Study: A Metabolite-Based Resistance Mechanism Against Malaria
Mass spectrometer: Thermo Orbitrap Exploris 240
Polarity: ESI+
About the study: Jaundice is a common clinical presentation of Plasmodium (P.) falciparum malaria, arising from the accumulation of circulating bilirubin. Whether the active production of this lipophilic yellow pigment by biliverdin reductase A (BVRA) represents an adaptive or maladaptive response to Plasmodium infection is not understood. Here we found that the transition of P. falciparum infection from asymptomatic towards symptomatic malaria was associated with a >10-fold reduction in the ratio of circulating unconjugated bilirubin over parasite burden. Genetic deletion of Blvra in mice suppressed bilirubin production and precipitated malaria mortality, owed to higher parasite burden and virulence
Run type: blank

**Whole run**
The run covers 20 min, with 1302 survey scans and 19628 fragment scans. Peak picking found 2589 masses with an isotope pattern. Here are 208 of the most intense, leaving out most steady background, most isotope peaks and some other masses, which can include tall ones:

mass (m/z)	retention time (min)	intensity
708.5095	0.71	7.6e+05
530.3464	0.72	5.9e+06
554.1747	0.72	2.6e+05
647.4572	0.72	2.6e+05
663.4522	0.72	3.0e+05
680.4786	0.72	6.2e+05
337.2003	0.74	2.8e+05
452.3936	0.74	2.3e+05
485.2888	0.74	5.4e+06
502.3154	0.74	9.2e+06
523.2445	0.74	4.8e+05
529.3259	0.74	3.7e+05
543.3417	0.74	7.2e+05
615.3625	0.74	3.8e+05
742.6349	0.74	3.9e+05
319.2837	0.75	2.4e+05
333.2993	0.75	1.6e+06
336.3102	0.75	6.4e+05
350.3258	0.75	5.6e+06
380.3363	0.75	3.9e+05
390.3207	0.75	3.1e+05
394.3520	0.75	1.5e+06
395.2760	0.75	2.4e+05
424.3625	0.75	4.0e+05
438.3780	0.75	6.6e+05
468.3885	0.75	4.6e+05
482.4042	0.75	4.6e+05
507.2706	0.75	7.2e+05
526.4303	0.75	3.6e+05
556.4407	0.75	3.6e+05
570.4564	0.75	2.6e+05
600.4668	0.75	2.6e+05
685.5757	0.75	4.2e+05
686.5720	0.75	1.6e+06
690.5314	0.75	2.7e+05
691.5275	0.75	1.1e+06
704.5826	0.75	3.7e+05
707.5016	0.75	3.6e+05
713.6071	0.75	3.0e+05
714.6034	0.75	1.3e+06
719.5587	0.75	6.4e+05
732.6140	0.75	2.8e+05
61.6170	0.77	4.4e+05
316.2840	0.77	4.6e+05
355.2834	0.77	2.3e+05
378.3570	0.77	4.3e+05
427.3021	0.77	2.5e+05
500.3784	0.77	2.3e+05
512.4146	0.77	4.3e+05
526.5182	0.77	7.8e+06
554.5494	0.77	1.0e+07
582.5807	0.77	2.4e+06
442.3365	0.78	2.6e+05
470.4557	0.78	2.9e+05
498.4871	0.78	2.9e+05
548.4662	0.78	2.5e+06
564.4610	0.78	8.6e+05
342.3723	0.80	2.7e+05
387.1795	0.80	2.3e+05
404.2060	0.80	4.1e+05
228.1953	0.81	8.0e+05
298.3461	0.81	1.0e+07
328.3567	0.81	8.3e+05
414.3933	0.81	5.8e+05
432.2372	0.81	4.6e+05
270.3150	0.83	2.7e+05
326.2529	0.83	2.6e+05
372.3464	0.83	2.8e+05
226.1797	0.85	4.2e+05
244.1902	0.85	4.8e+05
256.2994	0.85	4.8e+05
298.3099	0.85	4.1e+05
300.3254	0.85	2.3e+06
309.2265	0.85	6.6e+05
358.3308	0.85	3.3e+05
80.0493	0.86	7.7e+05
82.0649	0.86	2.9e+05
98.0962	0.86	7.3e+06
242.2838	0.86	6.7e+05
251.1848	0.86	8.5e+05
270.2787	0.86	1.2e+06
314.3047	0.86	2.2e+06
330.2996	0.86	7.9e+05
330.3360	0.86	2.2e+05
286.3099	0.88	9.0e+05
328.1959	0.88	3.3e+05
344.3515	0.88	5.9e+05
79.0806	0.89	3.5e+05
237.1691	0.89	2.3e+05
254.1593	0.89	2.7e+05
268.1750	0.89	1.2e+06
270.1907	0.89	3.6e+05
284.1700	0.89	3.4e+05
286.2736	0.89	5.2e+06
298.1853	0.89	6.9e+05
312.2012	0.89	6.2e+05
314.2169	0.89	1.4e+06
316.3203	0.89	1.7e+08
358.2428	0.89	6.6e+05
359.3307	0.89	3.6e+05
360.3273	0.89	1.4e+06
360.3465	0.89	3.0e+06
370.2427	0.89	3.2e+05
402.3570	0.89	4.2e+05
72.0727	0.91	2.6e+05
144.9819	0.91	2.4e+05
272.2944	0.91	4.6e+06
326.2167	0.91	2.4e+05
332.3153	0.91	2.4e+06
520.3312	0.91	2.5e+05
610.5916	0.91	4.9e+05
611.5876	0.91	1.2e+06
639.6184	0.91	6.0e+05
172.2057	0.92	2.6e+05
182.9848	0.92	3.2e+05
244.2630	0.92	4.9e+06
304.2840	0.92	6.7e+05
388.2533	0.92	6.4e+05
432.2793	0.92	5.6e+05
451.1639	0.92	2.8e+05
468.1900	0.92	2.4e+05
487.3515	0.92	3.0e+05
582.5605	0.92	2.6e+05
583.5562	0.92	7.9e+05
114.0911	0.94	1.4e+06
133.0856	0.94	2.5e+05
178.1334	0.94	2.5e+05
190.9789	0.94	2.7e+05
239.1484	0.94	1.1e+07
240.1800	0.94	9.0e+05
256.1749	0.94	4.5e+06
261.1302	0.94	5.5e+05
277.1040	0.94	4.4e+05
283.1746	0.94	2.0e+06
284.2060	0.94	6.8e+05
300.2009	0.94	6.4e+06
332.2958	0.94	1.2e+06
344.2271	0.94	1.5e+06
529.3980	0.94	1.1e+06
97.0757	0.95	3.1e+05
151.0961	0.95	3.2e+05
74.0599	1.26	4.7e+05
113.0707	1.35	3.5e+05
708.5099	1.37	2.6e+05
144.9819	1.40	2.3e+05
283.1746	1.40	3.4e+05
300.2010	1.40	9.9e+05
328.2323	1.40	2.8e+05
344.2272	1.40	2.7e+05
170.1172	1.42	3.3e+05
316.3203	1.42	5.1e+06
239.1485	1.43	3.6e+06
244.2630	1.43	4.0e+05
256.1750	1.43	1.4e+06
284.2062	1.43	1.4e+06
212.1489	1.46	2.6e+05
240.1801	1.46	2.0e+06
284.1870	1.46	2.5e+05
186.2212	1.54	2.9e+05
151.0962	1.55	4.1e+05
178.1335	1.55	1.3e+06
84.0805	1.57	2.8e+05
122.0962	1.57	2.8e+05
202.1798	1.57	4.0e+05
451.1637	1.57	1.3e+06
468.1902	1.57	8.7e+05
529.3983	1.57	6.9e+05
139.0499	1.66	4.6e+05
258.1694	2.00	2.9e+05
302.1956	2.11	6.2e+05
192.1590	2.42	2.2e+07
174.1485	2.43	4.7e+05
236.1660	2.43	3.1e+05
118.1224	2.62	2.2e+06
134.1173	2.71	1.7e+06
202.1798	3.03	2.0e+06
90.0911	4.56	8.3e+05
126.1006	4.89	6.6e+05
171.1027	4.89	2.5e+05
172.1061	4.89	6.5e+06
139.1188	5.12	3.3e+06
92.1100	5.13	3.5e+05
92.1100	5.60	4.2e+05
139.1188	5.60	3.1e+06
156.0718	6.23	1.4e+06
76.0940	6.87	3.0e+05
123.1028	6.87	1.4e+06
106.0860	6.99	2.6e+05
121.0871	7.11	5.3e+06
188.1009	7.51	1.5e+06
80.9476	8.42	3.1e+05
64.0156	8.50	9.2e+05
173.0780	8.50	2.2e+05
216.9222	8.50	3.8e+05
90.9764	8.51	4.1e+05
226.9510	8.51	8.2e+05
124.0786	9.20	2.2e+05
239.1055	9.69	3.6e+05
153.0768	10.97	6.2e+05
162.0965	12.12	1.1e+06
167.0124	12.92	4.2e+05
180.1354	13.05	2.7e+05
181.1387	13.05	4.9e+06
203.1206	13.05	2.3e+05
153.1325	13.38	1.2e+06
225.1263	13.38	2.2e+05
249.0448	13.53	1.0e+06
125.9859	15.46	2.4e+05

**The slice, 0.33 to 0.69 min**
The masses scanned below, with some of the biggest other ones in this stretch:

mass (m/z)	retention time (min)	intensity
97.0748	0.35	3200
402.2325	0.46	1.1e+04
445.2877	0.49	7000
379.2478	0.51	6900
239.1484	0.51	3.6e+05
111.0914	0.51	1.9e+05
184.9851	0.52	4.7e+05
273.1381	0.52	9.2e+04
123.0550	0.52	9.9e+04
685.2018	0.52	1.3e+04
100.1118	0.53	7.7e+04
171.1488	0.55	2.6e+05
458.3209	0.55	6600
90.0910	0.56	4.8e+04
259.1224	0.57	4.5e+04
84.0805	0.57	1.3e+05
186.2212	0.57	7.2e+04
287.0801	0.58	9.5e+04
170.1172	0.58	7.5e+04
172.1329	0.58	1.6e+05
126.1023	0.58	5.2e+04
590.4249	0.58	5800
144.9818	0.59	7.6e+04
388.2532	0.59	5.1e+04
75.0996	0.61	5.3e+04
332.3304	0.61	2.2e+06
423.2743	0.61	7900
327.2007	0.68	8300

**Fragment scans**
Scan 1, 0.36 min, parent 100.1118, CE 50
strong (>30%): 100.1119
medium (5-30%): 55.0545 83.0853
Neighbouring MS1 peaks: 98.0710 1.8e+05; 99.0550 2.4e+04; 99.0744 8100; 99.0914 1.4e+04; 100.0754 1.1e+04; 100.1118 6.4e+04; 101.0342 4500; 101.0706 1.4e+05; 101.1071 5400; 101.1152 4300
The ion is C6H14N+.
Peaks: 100.1119 = precursor; 83.0853 = C6H11+ (NH3 lost); 55.0545 = C4H7+ (C2H7N lost)

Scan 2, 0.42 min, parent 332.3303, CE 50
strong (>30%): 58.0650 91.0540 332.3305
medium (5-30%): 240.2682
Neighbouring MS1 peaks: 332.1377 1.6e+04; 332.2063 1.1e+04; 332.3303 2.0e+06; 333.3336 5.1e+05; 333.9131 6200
Benzyl-dimethyl-tetradecylammonium, CCCCCCCCCCCCCC[N+](C)(C)Cc1ccccc1 or a close isomer (C23H42N, [M]+). Likely class: Benzene and substituted derivatives.
Peaks: 332.3305 = precursor; 240.2682 = C16H34N+ (C7H8 lost); 91.0540 = C7H7+; 58.0650 = C3H8N+

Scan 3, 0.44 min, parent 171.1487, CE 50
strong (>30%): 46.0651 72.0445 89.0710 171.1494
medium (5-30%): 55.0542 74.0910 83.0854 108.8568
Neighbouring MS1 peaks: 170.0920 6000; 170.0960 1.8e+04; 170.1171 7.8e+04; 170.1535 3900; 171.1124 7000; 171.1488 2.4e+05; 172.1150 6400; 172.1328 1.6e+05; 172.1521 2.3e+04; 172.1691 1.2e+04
C9H18N2O, seen as [M+H]+; assigned to 3-Cyclohexyl-1,1-dimethylurea, CN(C)C(=O)NC1CCCCC1. Likely class: Organic carbonic acids and derivatives.
Peaks: 171.1494 = precursor; 89.0710 = C3H9N2O+ (C6H10 lost); 83.0854 = C6H11+ (piece *C1CCCCC1); 72.0445 = C3H6NO+ (C6H13N lost); 55.0542 = C4H7+; 46.0651 = C2H8N+
Chance of each structure for C9H18N2O [M+H]+: 0.92 3-Cyclohexyl-1,1-dimethylurea, CN(C)C(=O)NC1CCCCC1; 0.08 none of these

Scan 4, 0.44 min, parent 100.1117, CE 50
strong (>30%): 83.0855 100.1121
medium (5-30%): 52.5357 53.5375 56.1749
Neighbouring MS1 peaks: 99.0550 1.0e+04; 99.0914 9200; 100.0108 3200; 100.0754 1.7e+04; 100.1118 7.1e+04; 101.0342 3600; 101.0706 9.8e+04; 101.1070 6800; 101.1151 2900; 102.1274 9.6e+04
The ion is C6H14N+. This scan alone may not settle the call.

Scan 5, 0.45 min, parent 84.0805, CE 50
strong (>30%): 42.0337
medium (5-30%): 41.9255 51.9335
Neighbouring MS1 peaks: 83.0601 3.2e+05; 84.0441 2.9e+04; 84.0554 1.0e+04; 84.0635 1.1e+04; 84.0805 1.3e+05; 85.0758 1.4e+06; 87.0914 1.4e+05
The ion is C5H10N+. Possibly formed in the source.
Peaks: 42.0337 = C2H4N+ (C3H6 lost)

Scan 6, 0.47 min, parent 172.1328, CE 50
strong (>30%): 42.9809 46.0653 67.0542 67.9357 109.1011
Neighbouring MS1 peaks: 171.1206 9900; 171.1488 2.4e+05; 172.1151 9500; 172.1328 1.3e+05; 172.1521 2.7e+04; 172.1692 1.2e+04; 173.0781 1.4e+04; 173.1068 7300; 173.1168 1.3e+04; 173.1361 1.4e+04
The ion is C9H18NO2+.
Peaks: 109.1011 = C8H13+ (CH5NO2 lost); 67.0542 = C5H7+; 46.0653 = C2H8N+
Chance of each structure for C9H17NO2 [M+H]+: 0.18 1-Amino-4-ethylcyclohexanecarboxylic acid, CCC1CCC(N)(C(=O)O)CC1; 0.04 gabapentin, NCC1(CC(=O)O)CCCCC1; 0.78 none of these

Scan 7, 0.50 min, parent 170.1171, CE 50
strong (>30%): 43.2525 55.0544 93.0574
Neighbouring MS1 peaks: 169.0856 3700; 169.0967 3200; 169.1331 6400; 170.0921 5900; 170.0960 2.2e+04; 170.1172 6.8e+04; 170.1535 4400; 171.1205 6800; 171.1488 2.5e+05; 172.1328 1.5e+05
Ion C9H16NO2+, likely [M+H]+ of C9H15NO2; structure open.
Peaks: 93.0574 = C6H7N+•; 55.0544 = C4H7+

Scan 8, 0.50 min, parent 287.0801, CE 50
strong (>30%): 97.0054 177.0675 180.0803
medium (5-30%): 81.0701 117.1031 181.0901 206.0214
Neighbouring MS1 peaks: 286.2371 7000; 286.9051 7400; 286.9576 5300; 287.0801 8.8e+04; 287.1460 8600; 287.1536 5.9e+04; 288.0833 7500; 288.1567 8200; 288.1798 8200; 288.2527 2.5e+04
Best ion formula, uncertain: C9H21O6P2+.
Peaks: 177.0675 = C7H14O3P+; 97.0054 = CH6O3P+; 81.0701 = C6H9+
Chance of each structure for C9H20O6P2 [M+H]+: 0.37 CCC1(COP(C)(=O)OC)COP(C)(=O)OC1; 0.63 none of these

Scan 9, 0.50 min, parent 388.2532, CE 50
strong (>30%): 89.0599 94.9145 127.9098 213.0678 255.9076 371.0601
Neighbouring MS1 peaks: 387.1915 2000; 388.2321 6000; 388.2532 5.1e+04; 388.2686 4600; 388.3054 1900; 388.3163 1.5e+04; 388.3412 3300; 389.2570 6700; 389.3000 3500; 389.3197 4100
Best ion formula, uncertain: C16H38NO9+. This scan alone may not settle the call. Much of the strong signal is not assigned to this ion.

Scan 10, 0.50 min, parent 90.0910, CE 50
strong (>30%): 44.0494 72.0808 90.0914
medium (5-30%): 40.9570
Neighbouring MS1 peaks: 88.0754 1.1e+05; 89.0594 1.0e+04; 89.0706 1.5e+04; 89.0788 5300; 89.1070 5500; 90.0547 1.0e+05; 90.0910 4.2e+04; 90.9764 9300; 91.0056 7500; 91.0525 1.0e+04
The ion is C4H12NO+. This scan alone may not settle the call. The spectrum may be mixed.
Peaks: 90.0914 = precursor; 72.0808 = C4H10N+ (H2O lost); 44.0494 = C2H6N+ (C2H6O lost)
Chance of each structure for C4H11NO [M+H]+: 0.27 Dimethylethanolamine, CN(C)CCO; 0.05 2-(ethylamino)ethanol, CCNCCO; 0.68 none of these

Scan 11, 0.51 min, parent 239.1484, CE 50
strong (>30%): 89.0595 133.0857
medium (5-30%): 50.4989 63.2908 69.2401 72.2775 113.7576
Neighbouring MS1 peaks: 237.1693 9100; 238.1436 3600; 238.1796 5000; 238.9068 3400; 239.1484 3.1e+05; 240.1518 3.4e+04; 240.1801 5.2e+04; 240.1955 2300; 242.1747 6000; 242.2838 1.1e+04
[M+H]+ of C10H22O6, probably pentaethylene glycol, OCCOCCOCCOCCOCCO. Likely class: Organooxygen compounds. This scan alone may not settle the call.
Peaks: 133.0857 = C6H13O3+ (piece *CCOCCOCCO); 89.0595 = C4H9O2+ (piece *CCOCCO)
Chance of each structure for C10H22O6 [M+H]+: 0.74 pentaethylene glycol, OCCOCCOCCOCCOCCO; 0.26 none of these

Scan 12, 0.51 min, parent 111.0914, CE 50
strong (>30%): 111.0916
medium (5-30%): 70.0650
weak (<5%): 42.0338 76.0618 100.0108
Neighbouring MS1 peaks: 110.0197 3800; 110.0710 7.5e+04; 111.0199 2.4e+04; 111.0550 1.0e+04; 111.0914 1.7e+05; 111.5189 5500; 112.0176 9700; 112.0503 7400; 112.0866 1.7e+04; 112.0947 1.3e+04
The ion is C6H11N2+.
Peaks: 111.0916 = precursor; 70.0650 = C4H8N+ (C2H3N lost); 42.0338 = C2H4N+ (C4H7N lost)

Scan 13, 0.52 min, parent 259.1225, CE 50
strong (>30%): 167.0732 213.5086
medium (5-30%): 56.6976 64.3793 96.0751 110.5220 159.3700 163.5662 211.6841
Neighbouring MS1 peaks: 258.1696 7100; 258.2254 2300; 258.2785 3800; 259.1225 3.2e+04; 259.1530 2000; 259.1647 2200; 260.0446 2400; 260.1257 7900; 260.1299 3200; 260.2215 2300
Best ion formula, uncertain: C18H15N2+. This scan alone may not settle the call. Much of the strong signal is not assigned to this ion.

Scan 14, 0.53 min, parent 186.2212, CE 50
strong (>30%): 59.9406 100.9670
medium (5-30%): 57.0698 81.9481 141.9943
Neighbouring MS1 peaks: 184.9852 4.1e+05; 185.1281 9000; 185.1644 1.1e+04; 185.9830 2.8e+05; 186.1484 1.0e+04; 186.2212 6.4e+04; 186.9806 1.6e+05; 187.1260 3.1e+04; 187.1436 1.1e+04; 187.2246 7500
Best ion formula, uncertain: C12H28N+. Much of the strong signal is not assigned to this ion. The spectrum may be mixed.

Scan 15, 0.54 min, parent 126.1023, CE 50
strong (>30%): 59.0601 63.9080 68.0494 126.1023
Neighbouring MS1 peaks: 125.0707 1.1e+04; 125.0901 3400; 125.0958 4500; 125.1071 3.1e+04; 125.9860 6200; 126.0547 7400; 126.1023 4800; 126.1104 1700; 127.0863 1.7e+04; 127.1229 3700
Ion C6H12N3+, likely [M+H]+ of C6H11N3; structure open. The spectrum may be mixed.
Peaks: 126.1023 = precursor; 68.0494 = C4H6N+ (C2H6N2 lost); 59.0601 = C2H7N2+ (C4H5N lost)
Chance of each structure for C6H11N3 [M+H]+: 0.26 1-Methylhistamine, Cn1cnc(CCN)c1; 0.74 none of these

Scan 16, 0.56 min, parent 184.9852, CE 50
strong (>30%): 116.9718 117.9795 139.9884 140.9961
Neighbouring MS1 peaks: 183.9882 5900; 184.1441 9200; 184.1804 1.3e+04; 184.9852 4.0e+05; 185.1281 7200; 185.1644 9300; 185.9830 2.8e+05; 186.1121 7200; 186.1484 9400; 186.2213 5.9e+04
Likely inorganic or metal-containing ion. This scan alone may not settle the call.

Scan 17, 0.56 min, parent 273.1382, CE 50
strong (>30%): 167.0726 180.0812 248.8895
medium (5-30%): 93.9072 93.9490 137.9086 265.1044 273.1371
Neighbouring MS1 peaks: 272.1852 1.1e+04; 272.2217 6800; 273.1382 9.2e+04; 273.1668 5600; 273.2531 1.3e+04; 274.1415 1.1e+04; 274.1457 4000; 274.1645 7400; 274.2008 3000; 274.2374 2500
The ion is C19H17N2+. This scan alone may not settle the call.
Peaks: 273.1371 = precursor; 180.0812 = C13H10N+ (C6H7N lost); 167.0726 = C12H9N+•
Chance of each structure for C19H16N2 [M+H]+: 0.11 N,N'-diphenylbenzenecarboximidamide, c1ccc(N=C(Nc2ccccc2)c2ccccc2)cc1; 0.89 none of these

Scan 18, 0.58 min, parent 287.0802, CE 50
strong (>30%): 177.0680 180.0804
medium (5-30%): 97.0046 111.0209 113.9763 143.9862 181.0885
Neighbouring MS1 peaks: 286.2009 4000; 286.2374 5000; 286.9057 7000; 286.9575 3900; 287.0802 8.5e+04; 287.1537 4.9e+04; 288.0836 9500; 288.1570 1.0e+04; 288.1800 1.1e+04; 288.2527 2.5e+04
Best ion formula, uncertain: C9H21O6P2+. This scan alone may not settle the call. Much of the strong signal is not assigned to this ion.

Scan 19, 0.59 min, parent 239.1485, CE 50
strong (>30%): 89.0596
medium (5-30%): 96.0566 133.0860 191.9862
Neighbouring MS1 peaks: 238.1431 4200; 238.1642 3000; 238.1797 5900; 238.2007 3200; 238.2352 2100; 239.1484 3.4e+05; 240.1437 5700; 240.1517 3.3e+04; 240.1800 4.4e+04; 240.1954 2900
Ion C10H23O6+, likely [M+H]+ of C10H22O6; structure open.
Peaks: 133.0860 = C6H13O3+; 89.0596 = C4H9O2+
Chance of each structure for C10H22O6 [M+H]+: 0.37 pentaethylene glycol, OCCOCCOCCOCCOCCO; 0.63 none of these

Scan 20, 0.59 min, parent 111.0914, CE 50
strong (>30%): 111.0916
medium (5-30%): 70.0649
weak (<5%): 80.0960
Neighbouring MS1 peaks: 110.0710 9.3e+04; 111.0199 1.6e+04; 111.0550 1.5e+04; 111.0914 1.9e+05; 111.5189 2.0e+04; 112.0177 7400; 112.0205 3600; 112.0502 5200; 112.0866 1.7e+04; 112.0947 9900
The ion is C6H11N2+. This scan alone may not settle the call.
Peaks: 111.0916 = precursor; 70.0649 = C4H8N+ (C2H3N lost)

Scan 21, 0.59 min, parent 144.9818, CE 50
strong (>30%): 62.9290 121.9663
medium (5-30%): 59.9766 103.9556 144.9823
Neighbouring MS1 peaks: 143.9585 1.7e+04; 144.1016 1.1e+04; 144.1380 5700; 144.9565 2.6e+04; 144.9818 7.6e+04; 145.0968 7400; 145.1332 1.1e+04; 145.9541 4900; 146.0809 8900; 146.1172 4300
Likely inorganic or metal-containing ion.

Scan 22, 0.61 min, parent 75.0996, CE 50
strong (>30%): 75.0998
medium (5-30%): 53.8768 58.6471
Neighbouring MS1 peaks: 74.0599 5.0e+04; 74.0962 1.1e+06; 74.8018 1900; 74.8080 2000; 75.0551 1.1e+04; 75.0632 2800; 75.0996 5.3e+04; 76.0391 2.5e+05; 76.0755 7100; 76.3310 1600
The ion is C4H12N+. The selected precursor is its M+1 isotope peak.

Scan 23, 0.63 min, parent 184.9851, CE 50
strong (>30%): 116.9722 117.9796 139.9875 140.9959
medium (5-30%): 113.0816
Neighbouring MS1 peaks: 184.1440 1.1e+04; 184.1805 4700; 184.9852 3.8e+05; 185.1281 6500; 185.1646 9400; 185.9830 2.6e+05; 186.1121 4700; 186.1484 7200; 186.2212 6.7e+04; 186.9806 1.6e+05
Likely inorganic or metal-containing ion.

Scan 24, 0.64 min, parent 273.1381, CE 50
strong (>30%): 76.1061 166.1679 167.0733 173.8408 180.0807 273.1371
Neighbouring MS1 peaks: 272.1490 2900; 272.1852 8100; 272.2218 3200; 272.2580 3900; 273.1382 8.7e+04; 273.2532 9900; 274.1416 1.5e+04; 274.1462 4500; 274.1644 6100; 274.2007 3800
Best ion formula, uncertain: C19H17N2+.
Peaks: 273.1371 = precursor; 180.0807 = C13H10N+ (C6H7N lost); 167.0733 = C12H9N+•

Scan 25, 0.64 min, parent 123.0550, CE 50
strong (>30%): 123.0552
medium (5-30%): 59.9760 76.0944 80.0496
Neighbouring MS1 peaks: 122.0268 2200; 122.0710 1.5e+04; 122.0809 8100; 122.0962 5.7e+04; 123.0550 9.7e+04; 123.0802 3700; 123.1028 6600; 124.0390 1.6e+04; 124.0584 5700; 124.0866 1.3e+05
Ion C6H7N2O+, likely [M+H]+ of C6H6N2O; structure open.
Peaks: 123.0552 = precursor; 80.0496 = C5H6N+ (HNCO lost)
Chance of each structure for C6H6N2O [M+H]+: 0.32 Nicotinamide, NC(=O)c1cccnc1; 0.15 4H-pyrrolo[1,2-e][1,2,5]oxadiazine, C1=NOc2cccn2C1; 0.08 Isonicotinamide, NC(=O)c1ccncc1; 0.45 none of these

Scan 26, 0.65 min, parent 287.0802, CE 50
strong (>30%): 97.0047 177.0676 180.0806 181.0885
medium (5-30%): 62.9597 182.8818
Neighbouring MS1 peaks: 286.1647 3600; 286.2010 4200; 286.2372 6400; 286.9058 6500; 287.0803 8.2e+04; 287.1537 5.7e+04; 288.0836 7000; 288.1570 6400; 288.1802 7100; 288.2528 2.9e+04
Best ion formula, uncertain: C9H21O6P2+. This scan alone may not settle the call. Much of the strong signal is not assigned to this ion.

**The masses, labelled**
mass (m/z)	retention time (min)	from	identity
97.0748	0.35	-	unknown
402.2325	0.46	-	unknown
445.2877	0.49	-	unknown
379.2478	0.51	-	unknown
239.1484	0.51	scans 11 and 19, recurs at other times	likely pentaethylene glycol, C10H22O6 [M+H]+, usually a lab contaminant (perhaps background, or a peak's tail)
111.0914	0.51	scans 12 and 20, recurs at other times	C6H11N2+ (perhaps background, or a peak's tail)
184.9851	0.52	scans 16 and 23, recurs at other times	probably an inorganic or metal-containing ion (perhaps background, or a peak's tail)
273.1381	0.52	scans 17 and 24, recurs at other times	probably C19H17N2+ (perhaps background, or a peak's tail)
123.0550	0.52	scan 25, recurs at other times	probably C6H6N2O [M+H]+ (perhaps background, or a peak's tail)
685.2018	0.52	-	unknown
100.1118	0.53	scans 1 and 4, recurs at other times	C6H14N+ (perhaps background, or a peak's tail)
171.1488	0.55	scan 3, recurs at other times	3-Cyclohexyl-1,1-dimethylurea, C9H18N2O [M+H]+ (perhaps background, or a peak's tail)
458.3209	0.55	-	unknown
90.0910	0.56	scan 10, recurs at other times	probably C4H12NO+ (the spectrum may be mixed) (perhaps background, or a peak's tail)
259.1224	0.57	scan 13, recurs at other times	tentatively C18H15N2+ (the spectrum may be mixed) (perhaps background, or a peak's tail)
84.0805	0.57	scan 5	C5H10N+
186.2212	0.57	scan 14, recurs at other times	tentatively C12H28N+ (the spectrum may be mixed) (perhaps background, or a peak's tail)
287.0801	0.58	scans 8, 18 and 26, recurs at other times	tentatively C9H21O6P2+ (perhaps background, or a peak's tail)
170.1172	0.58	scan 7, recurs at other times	probably C9H15NO2 [M+H]+ (perhaps background, or a peak's tail)
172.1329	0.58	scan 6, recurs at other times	C9H18NO2+ (perhaps background, or a peak's tail)
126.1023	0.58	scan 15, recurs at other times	probably C6H11N3 [M+H]+ (the spectrum may be mixed) (perhaps background, or a peak's tail)
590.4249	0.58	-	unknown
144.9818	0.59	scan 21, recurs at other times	probably an inorganic or metal-containing ion (perhaps background, or a peak's tail)
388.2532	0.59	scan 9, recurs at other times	tentatively C16H38NO9+ (the spectrum may be mixed) (perhaps background, or a peak's tail)
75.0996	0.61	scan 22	perhaps an isotope peak of C4H12N+
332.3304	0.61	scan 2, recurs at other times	Benzyl-dimethyl-tetradecylammonium or an isomer, C23H42N [M]+, usually a lab contaminant (perhaps background, or a peak's tail)
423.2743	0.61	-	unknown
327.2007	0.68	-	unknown